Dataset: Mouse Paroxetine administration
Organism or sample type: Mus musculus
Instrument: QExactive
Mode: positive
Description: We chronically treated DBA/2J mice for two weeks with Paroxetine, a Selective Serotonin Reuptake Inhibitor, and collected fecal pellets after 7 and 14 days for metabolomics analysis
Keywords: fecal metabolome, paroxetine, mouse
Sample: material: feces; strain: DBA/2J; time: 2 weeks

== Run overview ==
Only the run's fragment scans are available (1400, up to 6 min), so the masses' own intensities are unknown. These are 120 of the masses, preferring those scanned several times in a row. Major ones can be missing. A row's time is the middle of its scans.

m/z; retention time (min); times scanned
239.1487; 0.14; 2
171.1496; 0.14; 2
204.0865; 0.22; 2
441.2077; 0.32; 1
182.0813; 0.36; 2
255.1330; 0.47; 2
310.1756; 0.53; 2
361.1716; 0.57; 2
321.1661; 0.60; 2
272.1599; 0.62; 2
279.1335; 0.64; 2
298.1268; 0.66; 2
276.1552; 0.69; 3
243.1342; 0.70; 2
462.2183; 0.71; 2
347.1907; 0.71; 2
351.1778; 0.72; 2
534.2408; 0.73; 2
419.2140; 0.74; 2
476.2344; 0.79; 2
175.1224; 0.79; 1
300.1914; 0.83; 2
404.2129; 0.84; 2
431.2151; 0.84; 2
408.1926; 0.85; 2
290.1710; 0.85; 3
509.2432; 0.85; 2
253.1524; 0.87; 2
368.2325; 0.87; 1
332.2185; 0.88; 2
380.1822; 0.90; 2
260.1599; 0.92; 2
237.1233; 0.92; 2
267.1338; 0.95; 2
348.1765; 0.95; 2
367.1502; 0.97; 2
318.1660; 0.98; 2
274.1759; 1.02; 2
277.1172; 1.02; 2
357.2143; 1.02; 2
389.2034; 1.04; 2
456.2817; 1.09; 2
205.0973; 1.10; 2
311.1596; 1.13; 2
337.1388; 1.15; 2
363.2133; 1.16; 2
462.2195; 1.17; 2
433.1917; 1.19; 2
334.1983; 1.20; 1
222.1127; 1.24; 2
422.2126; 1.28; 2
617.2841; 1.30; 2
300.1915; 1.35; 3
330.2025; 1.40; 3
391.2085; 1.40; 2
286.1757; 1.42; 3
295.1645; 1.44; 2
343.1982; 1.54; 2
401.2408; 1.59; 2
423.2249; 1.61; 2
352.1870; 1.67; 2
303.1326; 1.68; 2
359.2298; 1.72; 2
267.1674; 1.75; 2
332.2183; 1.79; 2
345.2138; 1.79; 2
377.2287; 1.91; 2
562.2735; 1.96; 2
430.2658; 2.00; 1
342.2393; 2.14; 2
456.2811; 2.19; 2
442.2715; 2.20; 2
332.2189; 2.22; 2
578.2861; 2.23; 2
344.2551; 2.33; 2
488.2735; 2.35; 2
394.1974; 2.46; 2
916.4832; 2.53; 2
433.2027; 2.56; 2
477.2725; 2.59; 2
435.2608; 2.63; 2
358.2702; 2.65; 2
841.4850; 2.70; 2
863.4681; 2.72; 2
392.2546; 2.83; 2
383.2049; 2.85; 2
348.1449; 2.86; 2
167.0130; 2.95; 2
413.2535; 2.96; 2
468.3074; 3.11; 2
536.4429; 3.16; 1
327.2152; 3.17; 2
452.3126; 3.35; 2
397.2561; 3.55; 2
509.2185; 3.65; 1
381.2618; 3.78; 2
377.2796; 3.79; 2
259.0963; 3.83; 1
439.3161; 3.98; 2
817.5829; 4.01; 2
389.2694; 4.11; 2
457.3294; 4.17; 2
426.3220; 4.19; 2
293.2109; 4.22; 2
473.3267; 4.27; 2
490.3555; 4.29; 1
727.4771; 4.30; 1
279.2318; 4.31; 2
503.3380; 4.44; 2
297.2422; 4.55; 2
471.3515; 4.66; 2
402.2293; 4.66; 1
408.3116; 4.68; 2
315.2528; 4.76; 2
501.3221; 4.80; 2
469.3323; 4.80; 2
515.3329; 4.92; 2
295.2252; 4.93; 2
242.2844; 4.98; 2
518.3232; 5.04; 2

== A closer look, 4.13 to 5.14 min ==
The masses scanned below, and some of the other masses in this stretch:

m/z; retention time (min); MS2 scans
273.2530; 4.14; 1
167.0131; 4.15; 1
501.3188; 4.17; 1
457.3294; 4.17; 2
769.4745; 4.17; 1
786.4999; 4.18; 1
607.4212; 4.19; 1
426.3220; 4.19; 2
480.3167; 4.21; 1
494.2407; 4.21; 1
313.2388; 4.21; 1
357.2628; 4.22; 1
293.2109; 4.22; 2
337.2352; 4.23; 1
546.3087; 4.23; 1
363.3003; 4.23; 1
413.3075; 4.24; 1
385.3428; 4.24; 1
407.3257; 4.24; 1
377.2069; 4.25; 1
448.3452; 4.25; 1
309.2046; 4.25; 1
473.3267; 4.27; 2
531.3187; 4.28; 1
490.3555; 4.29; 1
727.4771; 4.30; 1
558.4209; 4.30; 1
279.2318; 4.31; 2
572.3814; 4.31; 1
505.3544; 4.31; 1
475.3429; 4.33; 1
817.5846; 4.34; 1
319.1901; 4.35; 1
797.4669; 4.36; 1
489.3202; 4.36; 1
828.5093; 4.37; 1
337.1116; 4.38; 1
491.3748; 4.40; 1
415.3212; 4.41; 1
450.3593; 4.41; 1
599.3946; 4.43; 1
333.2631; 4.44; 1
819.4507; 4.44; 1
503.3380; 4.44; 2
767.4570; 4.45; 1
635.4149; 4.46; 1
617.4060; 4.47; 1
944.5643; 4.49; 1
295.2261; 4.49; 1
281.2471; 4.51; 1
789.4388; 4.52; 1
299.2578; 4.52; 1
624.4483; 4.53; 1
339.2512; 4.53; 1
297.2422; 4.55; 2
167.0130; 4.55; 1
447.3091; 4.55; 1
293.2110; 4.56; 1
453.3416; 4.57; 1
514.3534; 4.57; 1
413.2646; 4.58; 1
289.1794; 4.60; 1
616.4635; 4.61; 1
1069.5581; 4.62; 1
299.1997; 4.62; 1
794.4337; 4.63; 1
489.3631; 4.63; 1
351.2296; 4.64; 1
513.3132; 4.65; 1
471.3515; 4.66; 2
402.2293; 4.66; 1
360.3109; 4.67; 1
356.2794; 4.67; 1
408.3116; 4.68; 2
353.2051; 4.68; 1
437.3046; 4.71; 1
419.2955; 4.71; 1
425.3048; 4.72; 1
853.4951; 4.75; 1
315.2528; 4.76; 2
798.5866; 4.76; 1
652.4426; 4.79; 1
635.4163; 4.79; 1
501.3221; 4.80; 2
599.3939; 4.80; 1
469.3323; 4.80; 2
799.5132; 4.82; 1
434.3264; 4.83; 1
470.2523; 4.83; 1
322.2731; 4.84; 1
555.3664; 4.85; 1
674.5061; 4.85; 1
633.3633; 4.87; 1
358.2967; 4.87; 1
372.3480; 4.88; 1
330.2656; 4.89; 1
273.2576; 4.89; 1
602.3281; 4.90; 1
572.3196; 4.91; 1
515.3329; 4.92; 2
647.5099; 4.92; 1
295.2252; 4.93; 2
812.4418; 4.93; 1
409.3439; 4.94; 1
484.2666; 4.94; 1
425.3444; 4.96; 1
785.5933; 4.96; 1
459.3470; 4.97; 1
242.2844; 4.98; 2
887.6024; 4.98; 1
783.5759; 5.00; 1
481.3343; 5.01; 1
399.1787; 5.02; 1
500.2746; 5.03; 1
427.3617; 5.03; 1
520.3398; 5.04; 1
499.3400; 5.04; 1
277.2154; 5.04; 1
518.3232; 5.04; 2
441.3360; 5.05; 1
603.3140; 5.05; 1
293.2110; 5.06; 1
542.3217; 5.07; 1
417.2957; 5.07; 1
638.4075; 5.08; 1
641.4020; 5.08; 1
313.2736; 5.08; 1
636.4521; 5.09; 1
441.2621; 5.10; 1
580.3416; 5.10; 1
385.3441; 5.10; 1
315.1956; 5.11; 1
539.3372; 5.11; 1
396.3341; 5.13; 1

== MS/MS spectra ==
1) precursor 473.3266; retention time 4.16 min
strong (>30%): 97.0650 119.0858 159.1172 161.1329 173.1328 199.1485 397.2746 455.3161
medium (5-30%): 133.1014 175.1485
Composition C29H45O5+; not identified further.

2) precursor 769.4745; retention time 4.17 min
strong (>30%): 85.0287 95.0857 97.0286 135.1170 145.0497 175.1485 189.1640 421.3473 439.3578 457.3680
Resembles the [M+H]+ spectrum of Cauloside C (CC1(C)CCC2(C(=O)O)CCC3(C)C(=CCC4C5(C)CCC(OC6OCC(O)C(O)C6OC6OC(CO)C(O)C(O)C6O)C(C)(CO)C5CCC43C)C2C1, m/z 767.4576); the precursor differs by +H2. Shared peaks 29, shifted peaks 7. That gives C41H68O13 ([M+H]+). The formula is firmer than the structure.

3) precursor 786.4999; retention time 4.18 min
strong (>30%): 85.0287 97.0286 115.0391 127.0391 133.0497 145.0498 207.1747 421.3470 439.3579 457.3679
Appears at about the same time as scan 2, and together they fit one molecule, C41H68O13, as [M+H]+ there and [M+NH4]+ here. That would make the ion C41H72NO13+.

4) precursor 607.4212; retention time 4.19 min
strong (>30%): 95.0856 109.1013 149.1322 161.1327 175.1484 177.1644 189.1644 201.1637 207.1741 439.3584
Fragments with one fitting formula: 161.1327 C12H17+, 149.1322 C11H17+, 109.1013 C8H13+, 95.0856 C7H11+.

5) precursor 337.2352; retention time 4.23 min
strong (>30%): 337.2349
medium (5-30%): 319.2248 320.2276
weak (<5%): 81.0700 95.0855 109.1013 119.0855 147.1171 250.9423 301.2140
Likely formula C18H34O4 ([M+Na]+, ion C18H34NaO4+).

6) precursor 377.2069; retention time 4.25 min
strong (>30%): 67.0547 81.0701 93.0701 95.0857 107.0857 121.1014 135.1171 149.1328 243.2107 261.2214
Fragments with one fitting formula: 149.1328 C11H17+, 135.1171 C10H15+, 95.0857 C7H11+, 93.0701 C7H9+, 81.0701 C6H9+. Tentative formulas, best first: C20H29N2O5+, score 0.74. Top candidate: [M+H]+ of C20H28N2O5.

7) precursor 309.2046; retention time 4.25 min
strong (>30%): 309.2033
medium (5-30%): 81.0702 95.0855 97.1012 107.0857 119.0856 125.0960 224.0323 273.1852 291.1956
Fragments with one fitting formula: 119.0856 C9H11+, 107.0857 C8H11+, 97.1012 C7H13+, 95.0855 C7H11+, 81.0702 C6H9+.

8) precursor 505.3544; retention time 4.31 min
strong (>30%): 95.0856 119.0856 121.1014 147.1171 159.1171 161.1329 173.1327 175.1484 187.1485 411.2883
Likely formula C30H48O6 ([M+H]+, ion C30H49O6+).
Chance of each structure for C30H48O6 [M+H]+: Myrianthic acid, CC1CCC2(C(=O)O)CCC3(C)C(=CCC4C5(C)CC(O)C(O)C(C)(CO)C5CCC43C)C2C1(C)O 0.12 | 1,2,3,19-Tetrahydroxyurs-12-en-28-oic acid, CC1CCC2(C(=O)O)CCC3(C)C(=CCC4C5(C)C(O)C(O)C(O)C(C)(C)C5CCC43C)C2C1(C)O 0.03 | not listed 0.85

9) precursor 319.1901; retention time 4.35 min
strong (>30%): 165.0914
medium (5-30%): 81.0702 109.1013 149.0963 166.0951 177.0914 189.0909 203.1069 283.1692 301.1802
Composition C19H27O4+; not identified further.

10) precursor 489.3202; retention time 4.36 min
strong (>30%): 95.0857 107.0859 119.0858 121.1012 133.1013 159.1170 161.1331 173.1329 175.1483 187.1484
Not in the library, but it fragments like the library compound (CC1CCC2(C(=O)O)CCC3(C)C(=CCC4C5(C)C(O)C(O)C(O)C(C)(C)C5CCC43C)C2C1(C)O) offset by -16.0313 = -CH4. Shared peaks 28, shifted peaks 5. That gives C29H44O6 ([M+H]+). Treat the relationship as a lead only.

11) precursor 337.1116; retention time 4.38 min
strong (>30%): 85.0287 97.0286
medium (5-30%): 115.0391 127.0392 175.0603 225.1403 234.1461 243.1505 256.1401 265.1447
Fragments with one fitting formula: 115.0391 C5H7O3+, 85.0287 C4H5O2+.

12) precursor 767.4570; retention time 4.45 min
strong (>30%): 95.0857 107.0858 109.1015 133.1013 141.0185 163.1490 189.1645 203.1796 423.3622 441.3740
[M+H]+ of C41H66O13; probably Soyasaponin IV, CC1(C)CC(O)C2(C)CCC3(C)C(=CCC4C5(C)CCC(OC6OC(C(=O)O)C(O)C(O)C6OC6OCC(O)C(O)C6O)C(C)(CO)C5CCC43C)C2C1 or a near isomer.
Chance of each structure for C41H66O13 [M+H]+: Soyasaponin IV, CC1(C)CC(O)C2(C)CCC3(C)C(=CCC4C5(C)CCC(OC6OC(C(=O)O)C(O)C(O)C6OC6OCC(O)C(O)C6O)C(C)(CO)C5CCC43C)C2C1 0.17 | not listed 0.83

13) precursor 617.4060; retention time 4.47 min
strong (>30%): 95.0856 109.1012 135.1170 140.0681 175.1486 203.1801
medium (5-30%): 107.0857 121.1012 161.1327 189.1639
Composition C36H57O8+; not identified further.
Chance of each structure for C36H58O9 [M+H-H2O]+: soyasapogenol B 3-O-beta-glucuronide, CC1(C)CC(O)C2(C)CCC3(C)C(=CCC4C5(C)CCC(OC6OC(C(=O)O)C(O)C(O)C6O)C(C)(CO)C5CCC43C)C2C1 0.21 | not listed 0.79

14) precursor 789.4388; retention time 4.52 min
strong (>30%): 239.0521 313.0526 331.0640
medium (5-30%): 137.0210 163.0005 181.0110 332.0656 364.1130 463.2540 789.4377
Elutes with scan 12, and the two masses fit one molecule, C41H66O13, as [M+H]+ there and [M+Na]+ here. The ion is then C41H66NaO13+.

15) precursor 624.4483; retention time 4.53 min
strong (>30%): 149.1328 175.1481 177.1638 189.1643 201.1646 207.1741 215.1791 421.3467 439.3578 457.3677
Likely formula C35H58O8 ([M+NH4]+, ion C35H62NO8+).
Chance of each structure for C35H58O8 [M+NH4]+: CC1(C)CC2C3=CCC4C5(C)CCC(O)C(C)(CO)C5CCC4(C)C3(C)CCC2(C)C(OC2OCC(O)C(O)C2O)C1O 0.13 | CC1(C)CC2C3=CCC4C5(C)CCC(O)C(C)(CO)C5CCC4(C)C3(C)CCC2(C)C(O)C1OC1OCC(O)C(O)C1O 0.05 | not listed 0.82

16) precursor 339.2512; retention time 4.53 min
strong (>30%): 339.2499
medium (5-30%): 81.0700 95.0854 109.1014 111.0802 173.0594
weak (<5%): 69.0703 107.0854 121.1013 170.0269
Fragments with one fitting formula: 121.1013 C9H13+, 109.1014 C8H13+, 107.0854 C8H11+, 95.0854 C7H11+, 81.0700 C6H9+.

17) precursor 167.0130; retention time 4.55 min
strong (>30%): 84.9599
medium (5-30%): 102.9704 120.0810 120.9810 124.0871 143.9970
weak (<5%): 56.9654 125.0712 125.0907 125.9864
Likely calcium adduct ion: CaC5H7N2O2+.

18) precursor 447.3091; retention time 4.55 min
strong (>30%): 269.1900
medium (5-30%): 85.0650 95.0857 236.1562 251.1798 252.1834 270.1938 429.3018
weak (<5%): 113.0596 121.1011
Composition C25H44NaO5+; not identified further. This ion alone may not settle the call.

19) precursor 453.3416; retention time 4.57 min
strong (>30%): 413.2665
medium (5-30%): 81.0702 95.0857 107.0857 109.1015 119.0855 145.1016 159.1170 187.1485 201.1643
Fragments with one fitting formula: 159.1170 C12H15+, 145.1016 C11H13+, 119.0855 C9H11+, 109.1015 C8H13+, 95.0857 C7H11+.

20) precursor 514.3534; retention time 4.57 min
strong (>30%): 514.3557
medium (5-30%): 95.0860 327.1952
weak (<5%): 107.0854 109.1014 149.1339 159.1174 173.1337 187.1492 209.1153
Tentative composition C31H48NO5+.

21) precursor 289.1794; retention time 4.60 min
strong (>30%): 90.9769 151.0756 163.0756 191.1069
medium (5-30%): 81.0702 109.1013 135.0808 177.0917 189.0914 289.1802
Likely formula C18H24O3 ([M+H]+, ion C18H25O3+).

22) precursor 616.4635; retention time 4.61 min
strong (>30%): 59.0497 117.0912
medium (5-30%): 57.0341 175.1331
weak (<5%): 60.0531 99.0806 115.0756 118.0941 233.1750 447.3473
[M+NH4]+ of C30H62O11, probably PPG (10), CC(O)COC(C)COC(C)COC(C)COC(C)COC(C)COC(C)COC(C)COC(C)COC(C)CO.
Chance of each structure for C30H62O11 [M+NH4]+: PPG (10), CC(O)COC(C)COC(C)COC(C)COC(C)COC(C)COC(C)COC(C)COC(C)COC(C)CO 0.81 | CC(O)COC(C)COC(C)COC(C)COC(C)COCC(C)OCC(C)OCC(C)OCC(C)OCC(C)O 0.06 | not listed 0.13

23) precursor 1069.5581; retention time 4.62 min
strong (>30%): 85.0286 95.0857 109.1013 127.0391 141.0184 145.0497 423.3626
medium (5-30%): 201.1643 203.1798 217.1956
[M+H]+ of C54H84O21; probably Soyasaponin bg, CC1=C(O)C(=O)CC(OC2CC(C)(C)CC3C4=CCC5C6(C)CCC(OC7OC(C(=O)O)C(O)C(O)C7OC7OC(CO)C(O)C(O)C7OC7OC(C)C(O)C(O)C7O)C(C)(CO)C6CCC5(C)C4(C)CCC23C)O1 or a near isomer.
Chance of each structure: Soyasaponin bg, CC1=C(O)C(=O)CC(OC2CC(C)(C)CC3C4=CCC5C6(C)CCC(OC7OC(C(=O)O)C(O)C(O)C7OC7OC(CO)C(O)C(O)C7OC7OC(C)C(O)C(O)C7O)C(C)(CO)C6CCC5(C)C4(C)CCC23C)O1 as [M+H]+ 0.21 | Primulic acid, CC1OC(OC2C(OC3CCC4(C)C(CCC5(C)C4CC=C4C6CC(C)(C)CCC6(CO)C(O)CC45C)C3(C)C)OC(C(=O)O)C(OC3OC(COC4OC(CO)C(O)C(O)C4O)C(O)C(O)C3O)C2O)C(O)C(O)C1O as [M+H-2H2O]+ 0.03 | not listed 0.76

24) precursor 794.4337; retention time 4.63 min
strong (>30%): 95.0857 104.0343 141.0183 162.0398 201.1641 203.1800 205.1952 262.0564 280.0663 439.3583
Likely formula C41H63NO14 ([M+H]+, ion C41H64NO14+). Likely class: Prenol lipids.

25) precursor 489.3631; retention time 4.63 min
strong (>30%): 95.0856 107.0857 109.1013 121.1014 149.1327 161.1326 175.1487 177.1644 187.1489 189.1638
Fragments with one fitting formula: 161.1326 C12H17+, 149.1327 C11H17+, 121.1014 C9H13+, 109.1013 C8H13+, 95.0856 C7H11+.

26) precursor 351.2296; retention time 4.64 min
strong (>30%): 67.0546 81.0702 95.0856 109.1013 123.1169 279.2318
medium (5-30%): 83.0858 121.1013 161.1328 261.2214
Fragments with one fitting formula: 123.1169 C9H15+, 109.1013 C8H13+, 95.0856 C7H11+, 81.0702 C6H9+, 67.0546 C5H7+. Tentative formulas, best first: C19H31N2O4+, score 0.21.

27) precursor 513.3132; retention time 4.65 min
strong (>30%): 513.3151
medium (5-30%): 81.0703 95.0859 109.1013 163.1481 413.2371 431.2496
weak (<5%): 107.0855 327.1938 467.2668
Fragments with one fitting formula: 163.1481 C12H19+, 109.1013 C8H13+, 107.0855 C8H11+, 95.0859 C7H11+, 81.0703 C6H9+.

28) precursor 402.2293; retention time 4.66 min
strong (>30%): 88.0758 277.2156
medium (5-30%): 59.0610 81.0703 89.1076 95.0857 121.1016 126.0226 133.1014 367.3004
Tentative composition C20H36NO5S+. This ion alone may not settle the call.

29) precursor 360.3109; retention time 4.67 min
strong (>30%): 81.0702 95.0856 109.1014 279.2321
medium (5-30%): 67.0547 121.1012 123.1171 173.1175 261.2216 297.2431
Likely formula C20H38O4 ([M+NH4]+, ion C20H42NO4+).

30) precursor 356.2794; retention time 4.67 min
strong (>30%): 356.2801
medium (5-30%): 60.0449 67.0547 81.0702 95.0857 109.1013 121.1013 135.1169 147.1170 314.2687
Losses from the precursor: C2H2O to 314.2687. Likely formula C20H37NO4 ([M+H]+, ion C20H38NO4+).

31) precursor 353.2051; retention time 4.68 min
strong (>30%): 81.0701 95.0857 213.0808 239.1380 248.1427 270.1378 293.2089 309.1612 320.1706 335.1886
Fragments with one fitting formula: 95.0857 C7H11+, 81.0701 C6H9+.

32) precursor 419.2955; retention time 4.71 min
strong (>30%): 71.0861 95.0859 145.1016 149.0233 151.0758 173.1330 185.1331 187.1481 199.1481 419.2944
Fragments with one fitting formula: 173.1330 C13H17+, 145.1016 C11H13+, 95.0859 C7H11+, 71.0861 C5H11+.

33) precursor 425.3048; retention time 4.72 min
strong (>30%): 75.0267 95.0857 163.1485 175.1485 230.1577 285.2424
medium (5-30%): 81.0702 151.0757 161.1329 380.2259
Likely formula C28H40O3 ([M+H]+, ion C28H41O3+). This scan alone may not settle the call.

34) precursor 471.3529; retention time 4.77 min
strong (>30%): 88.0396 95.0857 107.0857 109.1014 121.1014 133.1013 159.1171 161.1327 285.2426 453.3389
Tentative composition C24H47N4O5+. This spectrum alone may not be enough to confirm it.
Chance of each structure for C24H46N4O5 [M+H]+: NCCCCCCNC(=O)CCCCC(=O)NCCCCCCNC(=O)CCCCC(=O)O 0.33 | not listed 0.67

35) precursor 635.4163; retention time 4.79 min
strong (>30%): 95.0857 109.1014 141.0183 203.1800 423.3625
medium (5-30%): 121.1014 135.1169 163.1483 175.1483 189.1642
Likely formula C36H58O9 ([M+H]+, ion C36H59O9+).
Chance of each structure for C36H58O9 [M+H]+: soyasapogenol B 3-O-beta-glucuronide, CC1(C)CC(O)C2(C)CCC3(C)C(=CCC4C5(C)CCC(OC6OC(C(=O)O)C(O)C(O)C6O)C(C)(CO)C5CCC43C)C2C1 0.17 | not listed 0.83

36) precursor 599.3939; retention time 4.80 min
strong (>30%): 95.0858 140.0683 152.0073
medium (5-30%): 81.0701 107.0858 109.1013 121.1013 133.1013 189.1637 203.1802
Comes out with scan 35, and the two masses fit one molecule, C36H58O9, as [M+H]+ there and [M+H-2H2O]+ here. So this ion is probably C36H55O7+.

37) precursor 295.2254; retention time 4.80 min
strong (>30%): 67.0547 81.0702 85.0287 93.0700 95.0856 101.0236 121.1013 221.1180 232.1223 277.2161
Losses from the precursor: H2O to 277.2161. Composition C18H31O3+; not identified further.

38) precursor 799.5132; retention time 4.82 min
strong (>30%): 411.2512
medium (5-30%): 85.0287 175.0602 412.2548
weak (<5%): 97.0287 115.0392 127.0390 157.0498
Tentative composition C48H72NaO8+.

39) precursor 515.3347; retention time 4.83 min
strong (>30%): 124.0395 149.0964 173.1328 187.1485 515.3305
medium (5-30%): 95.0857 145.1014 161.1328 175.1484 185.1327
Likely formula C31H46O6 ([M+H]+, ion C31H47O6+).

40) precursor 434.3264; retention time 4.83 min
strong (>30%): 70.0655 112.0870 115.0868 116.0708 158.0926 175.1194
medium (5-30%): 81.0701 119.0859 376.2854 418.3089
Composition C26H44NO4+; not identified further. This scan alone may not settle the call.

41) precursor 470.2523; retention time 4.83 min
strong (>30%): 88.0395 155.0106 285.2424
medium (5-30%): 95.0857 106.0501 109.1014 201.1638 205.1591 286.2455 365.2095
Probably LPS 14:0, C20H40NO9P, as [M+H]+.

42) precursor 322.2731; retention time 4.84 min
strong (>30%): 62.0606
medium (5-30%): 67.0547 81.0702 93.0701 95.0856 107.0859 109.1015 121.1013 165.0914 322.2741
Tentatively the lipid NAE 18:3 (C20H35NO2, [M+H]+).

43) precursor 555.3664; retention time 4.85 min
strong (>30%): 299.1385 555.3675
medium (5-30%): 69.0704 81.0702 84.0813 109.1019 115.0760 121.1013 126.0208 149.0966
Fragments with one fitting formula: 115.0760 C6H11O2+, 109.1019 C8H13+, 84.0813 C5H10N+, 81.0702 C6H9+, 69.0704 C5H9+.

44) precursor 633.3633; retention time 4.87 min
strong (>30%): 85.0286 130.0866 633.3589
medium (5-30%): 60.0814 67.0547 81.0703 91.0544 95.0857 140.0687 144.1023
Fragments with one fitting formula: 130.0866 C6H12NO2+, 95.0857 C7H11+, 85.0286 C4H5O2+, 67.0547 C5H7+, 60.0814 C3H10N+. Often a marker: 85.0286 (the acylcarnitine marker); isomers are possible.

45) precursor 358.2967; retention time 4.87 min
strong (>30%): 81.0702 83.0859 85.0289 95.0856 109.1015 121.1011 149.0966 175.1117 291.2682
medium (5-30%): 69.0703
Likely formula C20H36O4 ([M+NH4]+, ion C20H40NO4+). This scan alone may not settle the call.

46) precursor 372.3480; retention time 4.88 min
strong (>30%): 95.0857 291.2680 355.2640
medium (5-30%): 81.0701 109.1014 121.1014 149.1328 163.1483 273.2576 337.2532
Fragments with one fitting formula: 149.1328 C11H17+, 121.1014 C9H13+, 109.1014 C8H13+, 95.0857 C7H11+, 81.0701 C6H9+.

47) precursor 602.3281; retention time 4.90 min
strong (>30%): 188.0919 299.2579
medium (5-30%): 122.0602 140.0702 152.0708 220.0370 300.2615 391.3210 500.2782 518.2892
Tentative formulas, best first: C28H48N3O11+, score 0.10.

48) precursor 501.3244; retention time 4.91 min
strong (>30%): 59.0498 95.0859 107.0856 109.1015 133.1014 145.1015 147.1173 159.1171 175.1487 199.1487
Likely formula C30H44O6 ([M+H]+, ion C30H45O6+). This scan alone may not settle the call.

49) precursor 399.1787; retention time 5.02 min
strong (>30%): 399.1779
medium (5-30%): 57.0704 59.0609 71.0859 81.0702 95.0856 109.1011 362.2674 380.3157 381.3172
Likely formula C21H28O6 ([M+Na]+, ion C21H28NaO6+).

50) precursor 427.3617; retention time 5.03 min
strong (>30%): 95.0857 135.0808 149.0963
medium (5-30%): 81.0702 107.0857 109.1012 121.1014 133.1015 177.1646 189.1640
Fragments with one fitting formula: 135.0808 C9H11O+, 109.1012 C8H13+, 107.0857 C8H11+, 95.0857 C7H11+, 81.0702 C6H9+.

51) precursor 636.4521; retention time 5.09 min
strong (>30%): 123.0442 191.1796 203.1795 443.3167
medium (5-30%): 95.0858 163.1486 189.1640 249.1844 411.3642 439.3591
Fragments with one fitting formula: 163.1486 C12H19+, 95.0858 C7H11+.

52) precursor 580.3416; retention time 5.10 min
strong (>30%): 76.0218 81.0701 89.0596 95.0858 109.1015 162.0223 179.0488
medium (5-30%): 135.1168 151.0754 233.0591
Likely formula C30H49N3O6S ([M+H]+, ion C30H50N3O6S+). Likely class: Carboxylic acids and derivatives.
Chance of each structure for C30H49N3O6S [M+H]+: CC(C)=CCCC(C)=CCCC(C)=CCCC(C)=CCSCC(NC(=O)CCC(N)C(=O)O)C(=O)NCC(=O)O 0.47 | CC(C)=CCCC(C)=CCCC(C)=CCCC(C)=CCNC(CCC(=O)NC(CS)C(=O)NCC(=O)O)C(=O)O 0.14 | not listed 0.39

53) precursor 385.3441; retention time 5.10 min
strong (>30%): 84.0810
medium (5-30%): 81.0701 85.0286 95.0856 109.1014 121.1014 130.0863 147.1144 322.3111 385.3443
Likely formula C22H44N2O3 ([M+H]+, ion C22H45N2O3+). Likely class: Carboxylic acids and derivatives.
Chance of each structure for C22H44N2O3 [M+H]+: 2-amino-6-(hexadecanoylamino)hexanoic acid, CCCCCCCCCCCCCCCC(=O)NCCCCC(N)C(=O)O 0.18 | Lys-C16:0, CCCCCCCCCCCCCCCC(=O)NC(CCCCN)C(=O)O 0.12 | not listed 0.70

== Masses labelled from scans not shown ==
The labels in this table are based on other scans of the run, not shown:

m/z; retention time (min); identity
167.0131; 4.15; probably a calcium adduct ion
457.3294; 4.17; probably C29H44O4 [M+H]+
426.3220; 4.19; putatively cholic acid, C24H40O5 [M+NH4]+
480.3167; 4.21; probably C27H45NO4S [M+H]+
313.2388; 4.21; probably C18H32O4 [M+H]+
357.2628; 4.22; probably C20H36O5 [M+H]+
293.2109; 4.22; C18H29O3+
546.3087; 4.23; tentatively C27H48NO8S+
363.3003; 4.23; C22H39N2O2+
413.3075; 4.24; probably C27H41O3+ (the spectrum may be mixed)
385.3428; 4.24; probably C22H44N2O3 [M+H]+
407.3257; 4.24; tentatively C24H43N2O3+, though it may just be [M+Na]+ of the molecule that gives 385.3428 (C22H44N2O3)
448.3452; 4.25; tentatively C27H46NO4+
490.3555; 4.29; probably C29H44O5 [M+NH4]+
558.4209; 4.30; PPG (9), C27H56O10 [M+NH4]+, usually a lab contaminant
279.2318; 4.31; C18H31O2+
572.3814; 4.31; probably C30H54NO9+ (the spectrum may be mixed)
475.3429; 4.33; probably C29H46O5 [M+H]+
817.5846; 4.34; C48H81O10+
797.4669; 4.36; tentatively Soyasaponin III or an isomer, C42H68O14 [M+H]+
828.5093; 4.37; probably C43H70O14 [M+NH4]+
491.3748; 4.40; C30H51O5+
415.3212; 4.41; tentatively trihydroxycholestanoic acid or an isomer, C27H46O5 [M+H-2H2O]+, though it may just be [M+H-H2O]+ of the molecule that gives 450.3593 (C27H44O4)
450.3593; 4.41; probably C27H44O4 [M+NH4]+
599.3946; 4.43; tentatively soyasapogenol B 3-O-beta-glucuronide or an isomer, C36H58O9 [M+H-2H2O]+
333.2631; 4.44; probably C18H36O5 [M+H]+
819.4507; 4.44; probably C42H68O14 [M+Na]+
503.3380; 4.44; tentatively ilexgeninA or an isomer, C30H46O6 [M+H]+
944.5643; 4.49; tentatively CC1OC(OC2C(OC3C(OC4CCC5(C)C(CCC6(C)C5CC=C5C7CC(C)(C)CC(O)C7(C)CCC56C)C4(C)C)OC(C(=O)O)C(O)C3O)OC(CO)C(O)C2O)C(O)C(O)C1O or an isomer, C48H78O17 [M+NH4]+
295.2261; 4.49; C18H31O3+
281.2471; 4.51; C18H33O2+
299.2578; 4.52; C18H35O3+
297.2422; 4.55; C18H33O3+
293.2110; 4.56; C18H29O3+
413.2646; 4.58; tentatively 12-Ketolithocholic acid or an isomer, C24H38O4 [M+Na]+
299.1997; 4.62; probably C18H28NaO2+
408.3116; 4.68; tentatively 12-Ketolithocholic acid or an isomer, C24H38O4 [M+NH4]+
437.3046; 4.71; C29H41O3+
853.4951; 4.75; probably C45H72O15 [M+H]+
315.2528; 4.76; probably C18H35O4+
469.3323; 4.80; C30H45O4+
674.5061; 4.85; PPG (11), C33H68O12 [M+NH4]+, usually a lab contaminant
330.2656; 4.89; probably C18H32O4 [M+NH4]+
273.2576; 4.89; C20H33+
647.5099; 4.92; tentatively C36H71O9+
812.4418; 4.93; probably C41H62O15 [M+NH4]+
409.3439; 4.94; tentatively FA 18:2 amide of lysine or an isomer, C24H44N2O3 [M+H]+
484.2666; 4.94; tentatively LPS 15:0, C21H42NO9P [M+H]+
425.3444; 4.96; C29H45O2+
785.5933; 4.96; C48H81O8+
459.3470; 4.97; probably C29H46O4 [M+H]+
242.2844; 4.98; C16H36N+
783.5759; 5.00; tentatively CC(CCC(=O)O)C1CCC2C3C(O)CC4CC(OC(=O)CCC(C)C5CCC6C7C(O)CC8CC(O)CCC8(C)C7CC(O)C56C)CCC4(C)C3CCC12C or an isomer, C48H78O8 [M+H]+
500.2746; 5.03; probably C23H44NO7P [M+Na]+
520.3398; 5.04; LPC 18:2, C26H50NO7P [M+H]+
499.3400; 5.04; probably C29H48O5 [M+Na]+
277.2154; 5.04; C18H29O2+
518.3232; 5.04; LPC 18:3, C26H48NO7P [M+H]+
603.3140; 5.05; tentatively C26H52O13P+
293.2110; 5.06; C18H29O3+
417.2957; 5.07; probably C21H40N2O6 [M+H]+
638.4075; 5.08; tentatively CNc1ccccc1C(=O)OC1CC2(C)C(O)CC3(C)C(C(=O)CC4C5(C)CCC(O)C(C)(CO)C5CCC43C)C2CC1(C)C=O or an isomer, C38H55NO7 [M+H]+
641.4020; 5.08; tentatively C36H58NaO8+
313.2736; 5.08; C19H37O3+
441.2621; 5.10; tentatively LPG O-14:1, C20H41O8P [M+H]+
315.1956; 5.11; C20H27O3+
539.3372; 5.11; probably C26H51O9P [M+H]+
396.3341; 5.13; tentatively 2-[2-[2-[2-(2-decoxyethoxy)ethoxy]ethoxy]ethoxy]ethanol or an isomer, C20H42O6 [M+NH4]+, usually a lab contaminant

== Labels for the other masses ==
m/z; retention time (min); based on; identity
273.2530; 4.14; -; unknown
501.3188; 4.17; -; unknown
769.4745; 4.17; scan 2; probably C41H68O13 [M+H]+
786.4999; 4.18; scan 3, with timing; probably [M+NH4]+ of the molecule that gives 769.4745 (C41H68O13)
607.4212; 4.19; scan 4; unknown
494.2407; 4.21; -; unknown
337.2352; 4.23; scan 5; probably C18H34O4 [M+Na]+
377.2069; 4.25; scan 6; unknown
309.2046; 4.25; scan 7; unknown
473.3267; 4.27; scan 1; C29H45O5+
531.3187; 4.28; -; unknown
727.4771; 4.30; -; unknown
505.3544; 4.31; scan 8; probably C30H48O6 [M+H]+
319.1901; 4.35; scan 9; C19H27O4+
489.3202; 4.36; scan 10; probably C29H44O6 [M+H]+
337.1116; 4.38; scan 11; unknown
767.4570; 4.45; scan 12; likely Soyasaponin IV or an isomer, C41H66O13 [M+H]+
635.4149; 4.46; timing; probably [M+H]+ of the molecule that gives 599.3946 (tentatively soyasapogenol B 3-O-beta-glucuronide or an isomer)
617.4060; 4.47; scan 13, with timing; probably [M+H-H2O]+ of the molecule that gives 599.3946 (tentatively soyasapogenol B 3-O-beta-glucuronide or an isomer)
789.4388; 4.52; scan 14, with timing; probably [M+Na]+ of the molecule that gives 767.4570 (likely Soyasaponin IV or an isomer)
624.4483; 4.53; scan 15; probably C35H58O8 [M+NH4]+
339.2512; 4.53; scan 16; unknown
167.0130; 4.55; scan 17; probably a calcium adduct ion
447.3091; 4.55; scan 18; probably C25H44NaO5+
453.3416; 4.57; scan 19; unknown
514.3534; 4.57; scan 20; tentatively C31H48NO5+
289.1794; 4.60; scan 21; probably C18H24O3 [M+H]+
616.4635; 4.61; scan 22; likely PPG (10), C30H62O11 [M+NH4]+, usually a lab contaminant
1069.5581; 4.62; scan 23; likely Soyasaponin bg or an isomer, C54H84O21 [M+H]+
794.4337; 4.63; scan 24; probably C41H63NO14 [M+H]+
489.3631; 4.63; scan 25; unknown
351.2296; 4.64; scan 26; unknown
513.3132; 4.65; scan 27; unknown
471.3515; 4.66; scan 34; tentatively C24H47N4O5+
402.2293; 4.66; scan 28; tentatively C20H36NO5S+
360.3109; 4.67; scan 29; probably C20H38O4 [M+NH4]+
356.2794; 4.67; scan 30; probably C20H37NO4 [M+H]+
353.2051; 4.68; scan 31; unknown
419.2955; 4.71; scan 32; unknown
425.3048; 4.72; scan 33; probably C28H40O3 [M+H]+
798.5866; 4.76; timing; probably [2M+NH4]+ of the molecule that gives 408.3116 (tentatively 12-Ketolithocholic acid or an isomer)
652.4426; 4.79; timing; probably [M+NH4]+ of the molecule that gives 635.4163 (C36H58O9)
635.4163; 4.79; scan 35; probably C36H58O9 [M+H]+
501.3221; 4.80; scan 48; probably C30H44O6 [M+H]+
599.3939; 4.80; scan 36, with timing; probably [M+H-2H2O]+ of the molecule that gives 635.4163 (C36H58O9)
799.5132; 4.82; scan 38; tentatively C48H72NaO8+
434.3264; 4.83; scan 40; probably C26H44NO4+
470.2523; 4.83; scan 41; likely LPS 14:0, C20H40NO9P [M+H]+
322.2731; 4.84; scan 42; tentatively NAE 18:3, C20H35NO2 [M+H]+
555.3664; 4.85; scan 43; unknown
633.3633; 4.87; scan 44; unknown
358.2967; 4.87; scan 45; probably C20H36O4 [M+NH4]+
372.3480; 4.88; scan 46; unknown
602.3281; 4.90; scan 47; unknown
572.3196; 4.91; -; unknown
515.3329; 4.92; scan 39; probably C31H46O6 [M+H]+
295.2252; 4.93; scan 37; C18H31O3+
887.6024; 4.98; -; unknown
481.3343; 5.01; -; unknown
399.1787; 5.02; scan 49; probably C21H28O6 [M+Na]+
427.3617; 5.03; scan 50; unknown
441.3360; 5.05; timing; probably [M+H-H2O]+ of the molecule that gives 459.3470 (C29H46O4)
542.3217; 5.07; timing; probably [M+Na]+ of the molecule that gives 520.3398 (LPC 18:2)
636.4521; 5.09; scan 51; unknown
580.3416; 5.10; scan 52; probably C30H49N3O6S [M+H]+
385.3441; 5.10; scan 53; probably C22H44N2O3 [M+H]+

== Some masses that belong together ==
- At 4.17 min, 2 masses probably come from one molecule, C41H68O13: 769.4745 [M+H]+ and 786.4999 [M+NH4]+.
- At 4.43 min, 3 masses probably come from one molecule, tentatively soyasapogenol B 3-O-beta-glucuronide or an isomer (C36H58O9): 599.3946 [M+H-2H2O]+, 635.4149 [M+H]+ and 617.4060 [M+H-H2O]+.
- At 4.45 min, 2 masses probably come from one molecule, likely Soyasaponin IV or an isomer (C41H66O13): 767.4570 [M+H]+ and 789.4388 [M+Na]+.
- At 4.68 min, 2 masses probably come from one molecule, tentatively 12-Ketolithocholic acid or an isomer (C24H38O4): 408.3116 [M+NH4]+ and 798.5866 [2M+NH4]+.
- At 4.79 min, 3 masses probably come from one molecule, C36H58O9: 635.4163 [M+H]+, 652.4426 [M+NH4]+ and 599.3939 [M+H-2H2O]+.
- At 4.97 min, 2 masses probably come from one molecule, C29H46O4: 459.3470 [M+H]+ and 441.3360 [M+H-H2O]+.
- At 5.04 min, 2 masses probably come from one molecule, LPC 18:2 (C26H50NO7P): 520.3398 [M+H]+ and 542.3217 [M+Na]+.